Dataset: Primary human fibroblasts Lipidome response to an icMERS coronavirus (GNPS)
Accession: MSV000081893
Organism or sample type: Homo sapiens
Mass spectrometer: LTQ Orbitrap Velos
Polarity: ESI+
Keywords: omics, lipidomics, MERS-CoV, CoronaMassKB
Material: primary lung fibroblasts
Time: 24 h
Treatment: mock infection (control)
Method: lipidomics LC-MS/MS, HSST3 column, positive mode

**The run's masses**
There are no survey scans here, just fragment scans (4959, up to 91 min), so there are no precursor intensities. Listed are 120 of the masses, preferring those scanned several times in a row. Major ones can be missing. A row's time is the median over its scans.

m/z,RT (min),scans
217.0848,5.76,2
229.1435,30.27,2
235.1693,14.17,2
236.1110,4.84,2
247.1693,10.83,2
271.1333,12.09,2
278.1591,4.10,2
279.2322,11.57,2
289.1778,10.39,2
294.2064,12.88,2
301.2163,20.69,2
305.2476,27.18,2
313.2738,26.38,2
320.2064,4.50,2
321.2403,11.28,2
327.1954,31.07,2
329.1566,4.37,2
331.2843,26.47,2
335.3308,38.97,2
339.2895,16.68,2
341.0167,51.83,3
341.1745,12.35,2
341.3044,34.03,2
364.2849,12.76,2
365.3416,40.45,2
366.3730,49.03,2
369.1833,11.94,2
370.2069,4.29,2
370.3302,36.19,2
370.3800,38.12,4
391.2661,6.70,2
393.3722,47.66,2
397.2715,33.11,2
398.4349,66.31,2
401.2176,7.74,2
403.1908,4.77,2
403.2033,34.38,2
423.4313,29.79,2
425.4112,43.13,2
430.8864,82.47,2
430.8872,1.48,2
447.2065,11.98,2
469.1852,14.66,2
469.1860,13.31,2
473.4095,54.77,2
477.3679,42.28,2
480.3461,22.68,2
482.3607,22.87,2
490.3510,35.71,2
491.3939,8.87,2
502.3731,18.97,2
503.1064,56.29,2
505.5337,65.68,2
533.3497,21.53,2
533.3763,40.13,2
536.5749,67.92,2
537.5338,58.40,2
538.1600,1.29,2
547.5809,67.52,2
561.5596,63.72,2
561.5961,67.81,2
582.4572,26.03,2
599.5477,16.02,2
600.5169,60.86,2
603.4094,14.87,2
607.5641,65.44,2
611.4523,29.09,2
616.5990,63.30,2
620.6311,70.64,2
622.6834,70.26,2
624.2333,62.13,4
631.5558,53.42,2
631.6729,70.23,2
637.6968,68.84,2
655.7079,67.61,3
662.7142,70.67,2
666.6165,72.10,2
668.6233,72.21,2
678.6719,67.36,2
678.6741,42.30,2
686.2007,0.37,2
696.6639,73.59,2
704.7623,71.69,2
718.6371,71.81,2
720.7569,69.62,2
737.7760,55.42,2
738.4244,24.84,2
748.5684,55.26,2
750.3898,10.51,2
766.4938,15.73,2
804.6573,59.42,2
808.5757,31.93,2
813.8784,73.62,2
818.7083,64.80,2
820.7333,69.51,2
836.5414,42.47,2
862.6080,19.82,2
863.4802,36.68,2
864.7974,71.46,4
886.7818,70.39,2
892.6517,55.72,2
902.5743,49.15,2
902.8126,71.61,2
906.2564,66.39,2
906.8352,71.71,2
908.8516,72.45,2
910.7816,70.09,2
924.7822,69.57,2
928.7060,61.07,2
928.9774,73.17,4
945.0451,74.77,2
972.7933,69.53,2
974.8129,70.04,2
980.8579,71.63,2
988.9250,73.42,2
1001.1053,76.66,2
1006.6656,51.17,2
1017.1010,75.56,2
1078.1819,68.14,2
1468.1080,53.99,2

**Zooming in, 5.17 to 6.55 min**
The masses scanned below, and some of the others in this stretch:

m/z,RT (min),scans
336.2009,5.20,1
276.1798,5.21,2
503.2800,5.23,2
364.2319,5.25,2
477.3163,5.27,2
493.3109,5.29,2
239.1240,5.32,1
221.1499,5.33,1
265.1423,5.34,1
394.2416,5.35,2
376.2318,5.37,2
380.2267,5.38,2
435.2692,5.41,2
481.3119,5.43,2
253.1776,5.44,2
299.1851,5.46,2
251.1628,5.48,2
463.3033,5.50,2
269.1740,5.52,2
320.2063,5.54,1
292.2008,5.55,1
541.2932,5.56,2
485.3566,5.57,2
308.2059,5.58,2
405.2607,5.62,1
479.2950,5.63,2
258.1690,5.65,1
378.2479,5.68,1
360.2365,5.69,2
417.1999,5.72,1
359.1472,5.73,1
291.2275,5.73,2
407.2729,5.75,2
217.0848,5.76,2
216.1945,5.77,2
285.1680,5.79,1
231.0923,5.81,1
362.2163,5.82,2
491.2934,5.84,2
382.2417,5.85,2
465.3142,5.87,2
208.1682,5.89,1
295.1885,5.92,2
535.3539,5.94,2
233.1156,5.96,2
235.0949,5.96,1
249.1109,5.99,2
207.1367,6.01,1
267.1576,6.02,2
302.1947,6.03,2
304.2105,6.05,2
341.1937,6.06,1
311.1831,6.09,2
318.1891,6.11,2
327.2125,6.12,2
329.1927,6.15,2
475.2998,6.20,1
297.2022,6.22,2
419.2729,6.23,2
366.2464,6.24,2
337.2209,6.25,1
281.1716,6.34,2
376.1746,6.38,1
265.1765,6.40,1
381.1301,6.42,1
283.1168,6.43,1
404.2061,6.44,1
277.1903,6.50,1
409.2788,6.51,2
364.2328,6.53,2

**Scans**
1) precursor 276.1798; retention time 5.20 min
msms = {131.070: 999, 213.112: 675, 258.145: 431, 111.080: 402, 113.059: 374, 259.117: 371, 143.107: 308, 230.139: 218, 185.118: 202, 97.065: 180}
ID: Precursor loses C2H6O to 230.139, C3H9NO2 to 185.118. Ranked ion formulas (unconfirmed): C13H26NO5+, score 0.42.

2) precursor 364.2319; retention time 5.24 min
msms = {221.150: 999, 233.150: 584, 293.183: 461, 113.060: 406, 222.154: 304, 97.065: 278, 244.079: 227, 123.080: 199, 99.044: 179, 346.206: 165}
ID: No confident match or formula.

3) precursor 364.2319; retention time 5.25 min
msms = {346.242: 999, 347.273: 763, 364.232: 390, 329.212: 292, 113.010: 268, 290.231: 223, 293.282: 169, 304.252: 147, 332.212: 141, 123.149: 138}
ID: Precursor loses C2H2O3 to 290.231.

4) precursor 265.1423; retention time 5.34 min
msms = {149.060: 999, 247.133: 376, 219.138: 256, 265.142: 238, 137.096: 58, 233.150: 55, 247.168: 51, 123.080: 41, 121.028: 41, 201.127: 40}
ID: Best ion formula, uncertain: C15H21O4+. A better scan would help confirm this. Confidence 0.83.
Peak assignments:
  121.028 C7H5O2+
  123.080 C8H11O+
  137.096 C9H13O+
  149.060 C9H9O2+
  219.138 C14H19O2+
  247.133 C15H19O3+
  265.142 precursor

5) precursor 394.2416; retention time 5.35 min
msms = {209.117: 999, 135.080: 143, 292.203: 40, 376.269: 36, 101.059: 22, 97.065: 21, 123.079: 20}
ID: Best ion formula, uncertain: C18H36NO8+. Another ion of the same compound would help confirm this. Confidence 0.55.
Peak assignments:
  135.080 C9H11O+
  209.117 C12H17O3+

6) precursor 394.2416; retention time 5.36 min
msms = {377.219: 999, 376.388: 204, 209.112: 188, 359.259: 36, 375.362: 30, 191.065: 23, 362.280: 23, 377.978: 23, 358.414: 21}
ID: Ranked ion formulas (unconfirmed): C22H33N3NaO2+, score 0.12.

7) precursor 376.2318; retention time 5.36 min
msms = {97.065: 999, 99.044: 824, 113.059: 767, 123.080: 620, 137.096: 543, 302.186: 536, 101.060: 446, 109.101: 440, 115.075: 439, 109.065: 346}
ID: Ion formula C18H34NO7+; adduct and structure open. A better scan would help confirm this. Confidence 0.94.
Peak assignments:
  97.065 C6H9O+
  99.044 C5H7O2+
  101.060 C5H9O2+
  109.065 C7H9O+
  109.101 C8H13+
  113.059 C6H9O2+
  115.075 C6H11O2+
  123.080 C8H11O+
  137.096 C9H13O+

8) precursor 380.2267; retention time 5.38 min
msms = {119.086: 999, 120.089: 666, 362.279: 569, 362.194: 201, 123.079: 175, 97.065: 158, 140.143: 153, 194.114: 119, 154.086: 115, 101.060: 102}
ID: By mass alone: 140.143 C9H18N+, 119.086 C9H11+.

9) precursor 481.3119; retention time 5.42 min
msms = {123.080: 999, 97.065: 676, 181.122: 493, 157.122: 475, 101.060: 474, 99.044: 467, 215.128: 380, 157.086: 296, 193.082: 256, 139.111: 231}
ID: Ranked ion formulas (unconfirmed): C25H46NaO7+, score 0.12.

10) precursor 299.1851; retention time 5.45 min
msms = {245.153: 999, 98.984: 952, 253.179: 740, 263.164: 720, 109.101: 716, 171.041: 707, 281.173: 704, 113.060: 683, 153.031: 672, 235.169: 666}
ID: Best ion formula, uncertain: C16H27O5+. Confidence 0.78.
Peak assignments:
  109.101 C8H13+
  113.060 C6H9O2+
  235.169 C15H23O2+
  245.153 C16H21O2+
  253.179 C15H25O3+
  263.164 C16H23O3+
  281.173 C16H25O4+

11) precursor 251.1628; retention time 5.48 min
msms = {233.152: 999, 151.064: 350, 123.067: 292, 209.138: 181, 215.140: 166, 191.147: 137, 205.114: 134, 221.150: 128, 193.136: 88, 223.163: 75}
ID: Best ion formula, uncertain: C15H23O3+. A better scan would help confirm this.

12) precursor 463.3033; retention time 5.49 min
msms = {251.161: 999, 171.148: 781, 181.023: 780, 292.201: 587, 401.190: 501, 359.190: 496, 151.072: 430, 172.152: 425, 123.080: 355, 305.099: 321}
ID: Unknown.

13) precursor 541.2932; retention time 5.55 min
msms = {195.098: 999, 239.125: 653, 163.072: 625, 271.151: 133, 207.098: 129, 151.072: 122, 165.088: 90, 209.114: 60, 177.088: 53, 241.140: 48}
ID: Ranked ion formulas (unconfirmed): C27H45N2O7S+, score 0.12.

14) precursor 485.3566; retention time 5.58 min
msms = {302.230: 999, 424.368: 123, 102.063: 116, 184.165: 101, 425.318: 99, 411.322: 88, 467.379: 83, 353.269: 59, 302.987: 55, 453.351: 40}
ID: Likely formula C26H48N2O6 ([M+H]+, ion C26H49N2O6+). A better scan would help confirm this. Confidence 0.88.
Chance of each structure for C26H48N2O6 [M+H]+:
  CC1(C)CC(OC(=O)CCC(=O)OC2CC(C)(C)N(CCO)C(C)(C)C2)CC(C)(C)N1CCO 0.40
  CCON1C(C)(C)CC(OC(=O)CCC(=O)OC2CC(C)(C)N(OCC)C(C)(C)C2)CC1(C)C 0.07
  something else 0.53
Peak assignments:
  302.230 C16H32NO4+
  353.269 C21H37O4+
  411.322 C23H43N2O4+

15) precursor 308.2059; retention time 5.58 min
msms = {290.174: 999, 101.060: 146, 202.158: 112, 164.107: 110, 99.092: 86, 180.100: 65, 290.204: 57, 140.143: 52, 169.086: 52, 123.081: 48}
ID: By mass alone: 140.143 C9H18N+, 99.092 C5H11N2+. Ranked ion formulas (unconfirmed): C14H30NO6+, score 0.43.

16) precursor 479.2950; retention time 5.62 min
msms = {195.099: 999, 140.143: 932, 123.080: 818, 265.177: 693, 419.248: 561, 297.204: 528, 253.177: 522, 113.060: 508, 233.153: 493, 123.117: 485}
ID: Best ion formula, uncertain: C27H43O7+. A better scan would help confirm this. Confidence 0.57.
Peak assignments:
  113.060 C6H9O2+
  123.080 C8H11O+
  123.117 C9H15+
  233.153 C15H21O2+
  253.177 C15H25O3+
  265.177 C16H25O3+
  297.204 C17H29O4+

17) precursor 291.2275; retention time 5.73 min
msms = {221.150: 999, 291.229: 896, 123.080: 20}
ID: Ranked ion formulas (unconfirmed): C14H31N2O4+, score 0.49.

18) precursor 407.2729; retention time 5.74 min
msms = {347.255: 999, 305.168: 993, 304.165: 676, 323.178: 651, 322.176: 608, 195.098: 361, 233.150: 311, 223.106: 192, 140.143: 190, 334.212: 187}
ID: Precursor loses C2H4O2 to 347.255. By mass alone: 140.143 C9H18N+.

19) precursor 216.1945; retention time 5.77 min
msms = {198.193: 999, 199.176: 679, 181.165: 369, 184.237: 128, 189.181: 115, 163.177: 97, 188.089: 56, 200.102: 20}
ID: Best ion formula, uncertain: C12H26NO2+. A better scan would help confirm this. Much of the strong signal is not assigned to this ion.

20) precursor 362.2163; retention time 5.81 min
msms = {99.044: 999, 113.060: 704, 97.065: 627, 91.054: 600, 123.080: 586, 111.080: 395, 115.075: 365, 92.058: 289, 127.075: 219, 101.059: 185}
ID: Likely formula C17H28O7 ([M+NH4]+, ion C17H32NO7+). Confidence 0.71.
Chance of each structure for C17H28O7 [M+NH4]+:
  C=C(C)C(O)(C1COC(C)(C)O1)C(OC(C)=O)C1COC(C)(C)O1 0.06
  Monic acid A, CC(=CC(=O)O)CC1OCC(CC2OC2C(C)C(C)O)C(O)C1O 0.05
  something else 0.89
Peak assignments:
  91.054 C7H7+
  97.065 C6H9O+
  99.044 C5H7O2+
  101.059 C5H9O2+
  111.080 C7H11O+
  113.060 C6H9O2+
  115.075 C6H11O2+
  123.080 C8H11O+
  127.075 C7H11O2+

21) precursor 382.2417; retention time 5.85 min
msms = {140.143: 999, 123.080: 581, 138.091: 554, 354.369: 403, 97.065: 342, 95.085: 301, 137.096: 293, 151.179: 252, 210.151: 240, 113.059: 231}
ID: By mass alone: 140.143 C9H18N+. Ranked ion formulas (unconfirmed): C21H36NO3S+, score 0.23.

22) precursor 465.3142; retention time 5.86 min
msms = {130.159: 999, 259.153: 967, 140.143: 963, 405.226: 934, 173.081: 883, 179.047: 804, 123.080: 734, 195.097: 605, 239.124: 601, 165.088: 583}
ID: By mass alone: 140.143 C9H18N+, 130.159 C8H20N+.

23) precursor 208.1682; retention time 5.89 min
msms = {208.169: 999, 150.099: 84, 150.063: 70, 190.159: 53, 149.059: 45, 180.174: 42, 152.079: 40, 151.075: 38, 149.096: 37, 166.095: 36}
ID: Best ion formula, uncertain: C13H22NO+. This spectrum alone may not be enough to confirm it.

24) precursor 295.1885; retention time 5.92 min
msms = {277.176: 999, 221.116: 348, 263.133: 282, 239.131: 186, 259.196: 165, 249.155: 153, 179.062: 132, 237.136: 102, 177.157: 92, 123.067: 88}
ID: Ion formula C17H27O4+; adduct and structure open. A better scan would help confirm this.

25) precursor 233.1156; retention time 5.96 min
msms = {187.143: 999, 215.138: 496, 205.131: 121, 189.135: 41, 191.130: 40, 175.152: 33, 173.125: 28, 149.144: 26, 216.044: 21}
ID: Ion formula C14H17O3+; adduct and structure open. A better scan would help confirm this. Much of the strong signal is not assigned to this ion.

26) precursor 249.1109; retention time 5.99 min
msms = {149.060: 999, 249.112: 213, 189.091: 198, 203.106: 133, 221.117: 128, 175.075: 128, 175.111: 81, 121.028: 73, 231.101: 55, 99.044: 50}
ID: Ion formula C14H17O4+; adduct and structure open. Confidence 1.00.
Peak assignments:
  99.044 C5H7O2+
  121.028 C7H5O2+
  149.060 C9H9O2+
  175.075 C11H11O2+
  175.111 C12H15O+
  189.091 C12H13O2+
  203.106 C13H15O2+
  221.117 C13H17O3+
  231.101 C14H15O3+
  249.112 precursor

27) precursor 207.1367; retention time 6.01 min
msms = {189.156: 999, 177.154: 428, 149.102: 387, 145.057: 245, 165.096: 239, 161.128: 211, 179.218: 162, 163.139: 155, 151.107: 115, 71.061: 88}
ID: Ion formula C13H19O2+; adduct and structure open. A better scan would help confirm this. Much of the strong signal is not assigned to this ion.

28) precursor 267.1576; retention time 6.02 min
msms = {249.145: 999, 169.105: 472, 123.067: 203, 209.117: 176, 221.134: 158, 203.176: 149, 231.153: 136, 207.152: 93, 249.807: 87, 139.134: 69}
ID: Ion formula C15H23O4+; adduct and structure open. A better scan would help confirm this.

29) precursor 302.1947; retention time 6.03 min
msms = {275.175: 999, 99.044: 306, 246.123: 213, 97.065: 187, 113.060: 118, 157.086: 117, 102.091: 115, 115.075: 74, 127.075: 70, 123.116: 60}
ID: Ranked ion formulas (unconfirmed): C15H28NO5+, score 0.45.

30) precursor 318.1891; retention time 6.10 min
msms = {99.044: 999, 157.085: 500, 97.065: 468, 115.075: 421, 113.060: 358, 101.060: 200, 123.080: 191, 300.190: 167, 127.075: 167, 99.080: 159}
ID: Ranked ion formulas (unconfirmed): C15H28NO6+, score 0.26.

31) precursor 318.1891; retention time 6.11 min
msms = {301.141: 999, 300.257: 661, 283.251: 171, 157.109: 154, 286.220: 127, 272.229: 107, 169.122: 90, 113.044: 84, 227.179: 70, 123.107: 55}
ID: Best ion formula, uncertain: C15H28NO6+. A better scan would help confirm this.

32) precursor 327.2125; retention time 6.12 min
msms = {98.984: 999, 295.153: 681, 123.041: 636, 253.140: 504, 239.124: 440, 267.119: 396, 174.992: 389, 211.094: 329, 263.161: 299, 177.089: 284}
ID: Not annotated.

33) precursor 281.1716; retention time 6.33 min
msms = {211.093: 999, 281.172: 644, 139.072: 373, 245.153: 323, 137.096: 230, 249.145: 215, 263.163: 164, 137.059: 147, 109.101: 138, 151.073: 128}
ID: Ion formula C16H25O4+; adduct and structure open.

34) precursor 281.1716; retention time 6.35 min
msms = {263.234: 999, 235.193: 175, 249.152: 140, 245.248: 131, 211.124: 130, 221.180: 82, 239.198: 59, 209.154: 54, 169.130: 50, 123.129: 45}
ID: Ion formula C16H25O4+; adduct and structure open. A better scan would help confirm this. Much of the strong signal is not assigned to this ion.

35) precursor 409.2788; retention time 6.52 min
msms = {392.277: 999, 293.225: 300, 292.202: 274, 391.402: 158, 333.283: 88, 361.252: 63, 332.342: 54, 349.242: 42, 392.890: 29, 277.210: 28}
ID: Best ion formula, uncertain: C21H37N4O4+. Another ion of the same compound would help confirm this. Confidence 0.54.
Peak assignments:
  292.202 C16H26N3O2+

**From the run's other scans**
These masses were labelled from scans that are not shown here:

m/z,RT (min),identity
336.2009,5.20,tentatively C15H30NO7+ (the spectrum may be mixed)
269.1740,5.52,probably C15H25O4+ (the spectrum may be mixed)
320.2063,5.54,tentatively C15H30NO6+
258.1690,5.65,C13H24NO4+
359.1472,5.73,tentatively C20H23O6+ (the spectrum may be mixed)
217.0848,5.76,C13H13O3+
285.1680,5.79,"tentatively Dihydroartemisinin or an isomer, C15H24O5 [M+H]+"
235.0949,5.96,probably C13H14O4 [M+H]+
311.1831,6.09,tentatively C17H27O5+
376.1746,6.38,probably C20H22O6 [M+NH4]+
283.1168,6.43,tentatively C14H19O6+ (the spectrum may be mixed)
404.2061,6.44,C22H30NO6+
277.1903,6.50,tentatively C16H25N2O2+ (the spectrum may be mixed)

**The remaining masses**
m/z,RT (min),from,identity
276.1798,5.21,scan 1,no label
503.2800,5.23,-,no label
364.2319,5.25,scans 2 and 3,no label
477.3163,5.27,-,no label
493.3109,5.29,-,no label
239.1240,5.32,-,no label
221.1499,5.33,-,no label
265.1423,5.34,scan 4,tentatively C15H21O4+
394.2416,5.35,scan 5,tentatively C18H36NO8+
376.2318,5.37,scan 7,probably C18H34NO7+
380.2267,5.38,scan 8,no label
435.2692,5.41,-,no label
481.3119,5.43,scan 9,no label
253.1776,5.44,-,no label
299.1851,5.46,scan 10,tentatively C16H27O5+
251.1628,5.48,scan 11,tentatively C15H23O3+
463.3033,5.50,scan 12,no label
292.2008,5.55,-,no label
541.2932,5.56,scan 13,no label
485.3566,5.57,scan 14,probably C26H48N2O6 [M+H]+
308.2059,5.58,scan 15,no label
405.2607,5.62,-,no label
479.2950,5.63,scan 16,tentatively C27H43O7+
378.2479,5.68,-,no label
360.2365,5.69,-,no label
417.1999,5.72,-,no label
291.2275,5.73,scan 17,no label
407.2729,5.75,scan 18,no label
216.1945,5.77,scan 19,tentatively C12H26NO2+ (the spectrum may be mixed)
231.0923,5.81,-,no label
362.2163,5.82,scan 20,probably C17H28O7 [M+NH4]+
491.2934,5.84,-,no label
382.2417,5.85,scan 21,no label
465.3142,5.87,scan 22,no label
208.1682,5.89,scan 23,tentatively C13H22NO+
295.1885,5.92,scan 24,probably C17H27O4+
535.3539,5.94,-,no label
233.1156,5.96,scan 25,probably C14H17O3+ (the spectrum may be mixed)
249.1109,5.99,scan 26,C14H17O4+
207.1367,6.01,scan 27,probably C13H19O2+ (the spectrum may be mixed)
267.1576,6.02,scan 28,probably C15H23O4+
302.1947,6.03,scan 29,no label
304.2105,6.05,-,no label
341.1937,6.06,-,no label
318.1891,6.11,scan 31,tentatively C15H28NO6+
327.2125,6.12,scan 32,no label
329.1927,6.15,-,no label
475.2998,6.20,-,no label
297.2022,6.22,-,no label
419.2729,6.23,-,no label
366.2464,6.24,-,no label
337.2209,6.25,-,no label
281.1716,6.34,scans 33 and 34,probably C16H25O4+
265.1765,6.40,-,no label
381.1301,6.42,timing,probably [M+Na]+ of the molecule that gives 376.1746 (C20H22O6)
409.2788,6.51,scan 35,tentatively C21H37N4O4+
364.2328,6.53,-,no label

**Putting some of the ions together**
- At 6.38 min, 2 masses probably come from one molecule, C20H22O6: 376.1746 [M+NH4]+ and 381.1301 [M+Na]+.